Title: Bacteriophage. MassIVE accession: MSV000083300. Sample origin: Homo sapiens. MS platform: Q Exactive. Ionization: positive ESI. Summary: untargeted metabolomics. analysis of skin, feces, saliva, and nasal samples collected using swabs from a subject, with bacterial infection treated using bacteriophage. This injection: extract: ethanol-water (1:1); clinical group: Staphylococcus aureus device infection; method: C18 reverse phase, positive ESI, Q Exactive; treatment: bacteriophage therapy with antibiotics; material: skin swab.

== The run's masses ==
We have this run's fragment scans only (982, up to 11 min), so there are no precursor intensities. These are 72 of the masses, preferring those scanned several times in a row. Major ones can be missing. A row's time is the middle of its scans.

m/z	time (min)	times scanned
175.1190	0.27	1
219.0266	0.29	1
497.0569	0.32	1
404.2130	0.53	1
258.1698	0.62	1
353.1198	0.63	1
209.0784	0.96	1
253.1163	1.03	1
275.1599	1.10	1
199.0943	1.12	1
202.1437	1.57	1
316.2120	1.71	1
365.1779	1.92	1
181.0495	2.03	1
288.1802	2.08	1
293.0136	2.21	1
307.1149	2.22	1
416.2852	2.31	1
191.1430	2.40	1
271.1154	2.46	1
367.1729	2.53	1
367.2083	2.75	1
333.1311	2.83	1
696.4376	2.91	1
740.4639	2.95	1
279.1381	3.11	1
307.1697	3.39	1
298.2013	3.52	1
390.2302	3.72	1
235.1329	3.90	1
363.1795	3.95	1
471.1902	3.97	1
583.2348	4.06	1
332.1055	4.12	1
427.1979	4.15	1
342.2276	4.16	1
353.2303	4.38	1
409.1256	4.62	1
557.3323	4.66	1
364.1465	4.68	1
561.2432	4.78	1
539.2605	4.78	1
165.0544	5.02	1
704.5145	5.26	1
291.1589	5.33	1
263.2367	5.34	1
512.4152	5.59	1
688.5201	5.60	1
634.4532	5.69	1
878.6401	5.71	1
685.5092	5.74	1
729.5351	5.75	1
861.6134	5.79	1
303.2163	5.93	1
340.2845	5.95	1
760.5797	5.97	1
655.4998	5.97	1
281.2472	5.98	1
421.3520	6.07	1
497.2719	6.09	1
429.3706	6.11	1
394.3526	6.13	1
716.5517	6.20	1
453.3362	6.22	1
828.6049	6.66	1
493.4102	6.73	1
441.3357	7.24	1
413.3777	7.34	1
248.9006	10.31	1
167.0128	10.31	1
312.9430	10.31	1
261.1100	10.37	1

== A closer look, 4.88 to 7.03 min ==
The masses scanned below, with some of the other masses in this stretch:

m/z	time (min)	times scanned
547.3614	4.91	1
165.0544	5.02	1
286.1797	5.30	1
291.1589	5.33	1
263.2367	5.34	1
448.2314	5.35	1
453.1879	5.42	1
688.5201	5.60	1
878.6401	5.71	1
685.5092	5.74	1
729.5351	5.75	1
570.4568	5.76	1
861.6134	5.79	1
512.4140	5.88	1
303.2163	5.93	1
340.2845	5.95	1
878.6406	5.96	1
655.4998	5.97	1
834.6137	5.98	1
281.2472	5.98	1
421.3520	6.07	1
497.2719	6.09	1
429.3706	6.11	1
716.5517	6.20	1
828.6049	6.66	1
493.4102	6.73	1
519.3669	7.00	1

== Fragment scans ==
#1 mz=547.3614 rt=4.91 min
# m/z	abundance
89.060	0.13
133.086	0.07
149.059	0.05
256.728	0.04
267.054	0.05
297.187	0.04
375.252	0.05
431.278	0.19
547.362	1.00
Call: Best ion formula, uncertain: C30H52NaO7+. A better scan would help confirm this.
Peaks:
149.059 C9H9O2+
375.252 C23H35O4+
431.278 C24H40NaO5+
547.362 C30H52NaO7+ (precursor)

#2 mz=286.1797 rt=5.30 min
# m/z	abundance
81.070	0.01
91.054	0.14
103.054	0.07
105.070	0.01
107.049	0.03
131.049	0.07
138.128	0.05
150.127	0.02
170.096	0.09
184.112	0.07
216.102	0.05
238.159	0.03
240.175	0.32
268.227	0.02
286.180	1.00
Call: Tentatively 2-(2-pentylpyrrol-1-yl)-3-phenylpropanoic acid, CCCCCc1cccn1C(Cc1ccccc1)C(=O)O (C18H23NO2, [M+H]+). Class: Phenylpropanoic acids.
Possible structures for C18H23NO2 [M+H]+ (probability):
2-(2-pentylpyrrol-1-yl)-3-phenylpropanoic acid, CCCCCc1cccn1C(Cc1ccccc1)C(=O)O, p=0.64
something else, p=0.36
Peaks:
81.070 C6H9+
91.054 C7H7+
103.054 C8H7+
105.070 C8H9+
107.049 C7H7O+
131.049 C9H7O+
138.128 C9H16N+
150.127 C10H16N+
170.096 C12H12N+
184.112 C13H14N+
216.102 C13H14NO2+ (C5H10 lost)
238.159 C17H20N+ (CH4O2 lost)
240.175 C17H22N+ (CH2O2 lost)
286.180 C18H24NO2+ (precursor)

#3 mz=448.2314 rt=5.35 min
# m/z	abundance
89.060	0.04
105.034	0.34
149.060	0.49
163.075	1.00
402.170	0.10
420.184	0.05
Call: C24H34NO7+; most likely C24H30O7 as [M+NH4]+. No structure assigned. Class: Benzene and substituted derivatives.
Peaks:
105.034 C7H5O+
149.060 C9H9O2+
163.075 C10H11O2+

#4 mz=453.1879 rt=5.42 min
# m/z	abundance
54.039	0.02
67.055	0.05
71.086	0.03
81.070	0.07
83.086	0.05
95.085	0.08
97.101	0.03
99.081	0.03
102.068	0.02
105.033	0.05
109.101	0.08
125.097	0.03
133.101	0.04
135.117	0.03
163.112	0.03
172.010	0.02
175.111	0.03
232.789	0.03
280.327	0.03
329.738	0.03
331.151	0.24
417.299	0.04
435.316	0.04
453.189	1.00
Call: Appears at about the same time as scan 3, and together they fit one molecule, C24H30O7, as [M+NH4]+ there and [M+Na]+ here. The ion is then C24H30NaO7+.
Peaks:
67.055 C5H7+
71.086 C5H11+
81.070 C6H9+
83.086 C6H11+
95.085 C7H11+
97.101 C7H13+
99.081 C6H11O+
105.033 C7H5O+
109.101 C8H13+
125.097 C8H13O+
133.101 C10H13+
135.117 C10H15+
163.112 C11H15O+
175.111 C12H15O+
331.151 C17H24NaO5+
453.189 C24H30NaO7+ (precursor)

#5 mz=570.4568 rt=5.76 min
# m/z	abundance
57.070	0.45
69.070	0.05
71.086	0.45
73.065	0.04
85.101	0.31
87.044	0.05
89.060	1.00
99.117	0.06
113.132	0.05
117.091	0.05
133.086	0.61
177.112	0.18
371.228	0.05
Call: [M+NH4]+ of C29H60O9; a weak lead is CCCCCCCCCCCCCOCCOCCOCCOCCOCCOCCOCCOCCO or something close to it. Class: Organooxygen compounds.
Possible structures for C29H60O9 [M+NH4]+ (probability):
CCCCCCCCCCCCCOCCOCCOCCOCCOCCOCCOCCOCCO, p=0.41
CC(C)CCCCCCCCCCOCCOCCOCCOCCOCCOCCOCCOCCO, p=0.10
something else, p=0.49
Peaks:
57.070 C4H9+
69.070 C5H9+
71.086 C5H11+
73.065 C4H9O+
85.101 C6H13+
87.044 C4H7O2+
89.060 C4H9O2+
99.117 C7H15+
113.132 C8H17+
117.091 C6H13O2+
133.086 C6H13O3+
177.112 C8H17O4+
371.228 C16H35O9+

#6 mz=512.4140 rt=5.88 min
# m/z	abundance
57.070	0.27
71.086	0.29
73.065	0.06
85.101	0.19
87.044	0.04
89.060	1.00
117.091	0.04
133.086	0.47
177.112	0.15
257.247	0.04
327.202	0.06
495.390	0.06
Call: [M+NH4]+ of C26H54O8; a weak lead is Dodecylheptaglycol, CCCCCCCCCCCCOCCOCCOCCOCCOCCOCCOCCO or something close to it. Class: Organooxygen compounds.
Peaks:
57.070 C4H9+
71.086 C5H11+
73.065 C4H9O+
85.101 C6H13+
87.044 C4H7O2+
89.060 C4H9O2+
117.091 C6H13O2+
133.086 C6H13O3+
177.112 C8H17O4+
257.247 C16H33O2+
327.202 C14H31O8+
495.390 C26H55O8+ (NH3 lost)

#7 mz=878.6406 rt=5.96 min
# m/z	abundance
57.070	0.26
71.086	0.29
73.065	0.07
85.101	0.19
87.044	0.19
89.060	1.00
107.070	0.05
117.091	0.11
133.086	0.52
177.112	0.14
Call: [M+NH4]+ of C43H88O16; a weak lead is CCCCCCCCCCCCCOCCOCCOCCOCCOCCOCCOCCOCCOCCOCCOCCOCCOCCOCCOCCO or something close to it. Class: Organooxygen compounds.
Possible structures for C43H88O16 [M+NH4]+ (probability):
CCCCCCCCCCCCCOCCOCCOCCOCCOCCOCCOCCOCCOCCOCCOCCOCCOCCOCCOCCO, p=0.28
CC(C)CCCCCCCCCCOCCOCCOCCOCCOCCOCCOCCOCCOCCOCCOCCOCCOCCOCCOCCO, p=0.07
something else, p=0.65
Peaks:
57.070 C4H9+
71.086 C5H11+
73.065 C4H9O+
85.101 C6H13+
87.044 C4H7O2+
89.060 C4H9O2+
107.070 C4H11O3+
117.091 C6H13O2+
133.086 C6H13O3+
177.112 C8H17O4+

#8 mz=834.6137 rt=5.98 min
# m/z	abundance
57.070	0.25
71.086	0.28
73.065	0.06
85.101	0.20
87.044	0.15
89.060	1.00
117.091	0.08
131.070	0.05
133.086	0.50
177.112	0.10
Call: C41H88NO15+; most likely C41H84O15 as [M+NH4]+. No structure assigned. Class: Organooxygen compounds.
Possible structures for C41H84O15 [M+NH4]+ (probability):
CCCCCCCCCCCCCOCCOCCOCCOCCOCCOCCOCCOCCOCCOCCOCCOCCOCCOCCO, p=0.28
CC(C)CCCCCCCCCCOCCOCCOCCOCCOCCOCCOCCOCCOCCOCCOCCOCCOCCOCCO, p=0.06
something else, p=0.66
Peaks:
57.070 C4H9+
71.086 C5H11+
73.065 C4H9O+
85.101 C6H13+
87.044 C4H7O2+
89.060 C4H9O2+
117.091 C6H13O2+
131.070 C6H11O3+
133.086 C6H13O3+
177.112 C8H17O4+

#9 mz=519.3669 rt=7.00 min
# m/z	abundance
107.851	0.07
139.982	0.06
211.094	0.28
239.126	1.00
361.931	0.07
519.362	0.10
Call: Best ion formula, uncertain: C29H52NaO6+. A better scan would help confirm this.
Peaks:
211.094 C9H16NaO4+
239.126 C11H20NaO4+
519.362 C29H52NaO6+ (precursor)

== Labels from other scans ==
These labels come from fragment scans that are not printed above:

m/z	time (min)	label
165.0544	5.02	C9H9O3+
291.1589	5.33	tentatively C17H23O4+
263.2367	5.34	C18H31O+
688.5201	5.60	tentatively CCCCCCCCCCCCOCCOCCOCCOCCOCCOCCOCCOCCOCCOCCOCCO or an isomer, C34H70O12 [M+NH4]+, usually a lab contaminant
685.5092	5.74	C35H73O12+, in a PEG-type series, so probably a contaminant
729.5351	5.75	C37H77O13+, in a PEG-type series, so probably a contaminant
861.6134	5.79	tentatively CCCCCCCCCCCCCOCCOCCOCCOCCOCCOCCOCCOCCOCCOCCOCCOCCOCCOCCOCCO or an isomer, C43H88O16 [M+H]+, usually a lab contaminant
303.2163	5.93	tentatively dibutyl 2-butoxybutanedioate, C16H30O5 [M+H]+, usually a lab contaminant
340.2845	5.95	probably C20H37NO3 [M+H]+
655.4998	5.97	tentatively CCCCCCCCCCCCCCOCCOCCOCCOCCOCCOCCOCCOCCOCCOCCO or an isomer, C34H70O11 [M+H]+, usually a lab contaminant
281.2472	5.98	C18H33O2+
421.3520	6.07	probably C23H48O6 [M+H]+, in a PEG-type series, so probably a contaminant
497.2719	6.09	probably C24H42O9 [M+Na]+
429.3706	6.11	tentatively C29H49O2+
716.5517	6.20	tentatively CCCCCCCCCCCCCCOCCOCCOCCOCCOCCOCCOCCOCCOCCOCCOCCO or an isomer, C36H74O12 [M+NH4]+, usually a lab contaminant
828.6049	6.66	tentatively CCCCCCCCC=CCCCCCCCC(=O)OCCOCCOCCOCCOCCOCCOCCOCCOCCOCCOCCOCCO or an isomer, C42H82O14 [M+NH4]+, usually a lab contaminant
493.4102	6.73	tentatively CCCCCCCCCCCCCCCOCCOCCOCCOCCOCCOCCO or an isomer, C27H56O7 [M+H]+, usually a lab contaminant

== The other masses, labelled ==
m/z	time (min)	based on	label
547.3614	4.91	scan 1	tentatively C30H52NaO7+
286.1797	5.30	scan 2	tentatively 2-(2-pentylpyrrol-1-yl)-3-phenylpropanoic acid, C18H23NO2 [M+H]+
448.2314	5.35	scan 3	probably C24H30O7 [M+NH4]+
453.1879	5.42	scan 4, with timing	probably [M+Na]+ of the molecule that gives 448.2314 (C24H30O7)
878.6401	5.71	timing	probably [M+NH4]+ of the molecule that gives 861.6134 (C43H88O16), usually a lab contaminant
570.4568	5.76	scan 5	tentatively CCCCCCCCCCCCCOCCOCCOCCOCCOCCOCCOCCOCCO or an isomer, C29H60O9 [M+NH4]+, usually a lab contaminant
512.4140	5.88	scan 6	tentatively Dodecylheptaglycol or an isomer, C26H54O8 [M+NH4]+, usually a lab contaminant
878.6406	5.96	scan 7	tentatively CCCCCCCCCCCCCOCCOCCOCCOCCOCCOCCOCCOCCOCCOCCOCCOCCOCCOCCOCCO or an isomer, C43H88O16 [M+NH4]+, usually a lab contaminant
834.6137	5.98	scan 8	probably C41H84O15 [M+NH4]+, in a PEG-type series, so probably a contaminant
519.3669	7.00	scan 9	tentatively C29H52NaO6+

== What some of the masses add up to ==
- At 5.35 min, 2 masses probably come from one molecule, C24H30O7: 448.2314 [M+NH4]+ and 453.1879 [M+Na]+.
- At 5.79 min, 2 masses probably come from one molecule, tentatively CCCCCCCCCCCCCOCCOCCOCCOCCOCCOCCOCCOCCOCCOCCOCCOCCOCCOCCOCCO or an isomer (C43H88O16), usually a lab contaminant: 861.6134 [M+H]+ and 878.6401 [M+NH4]+.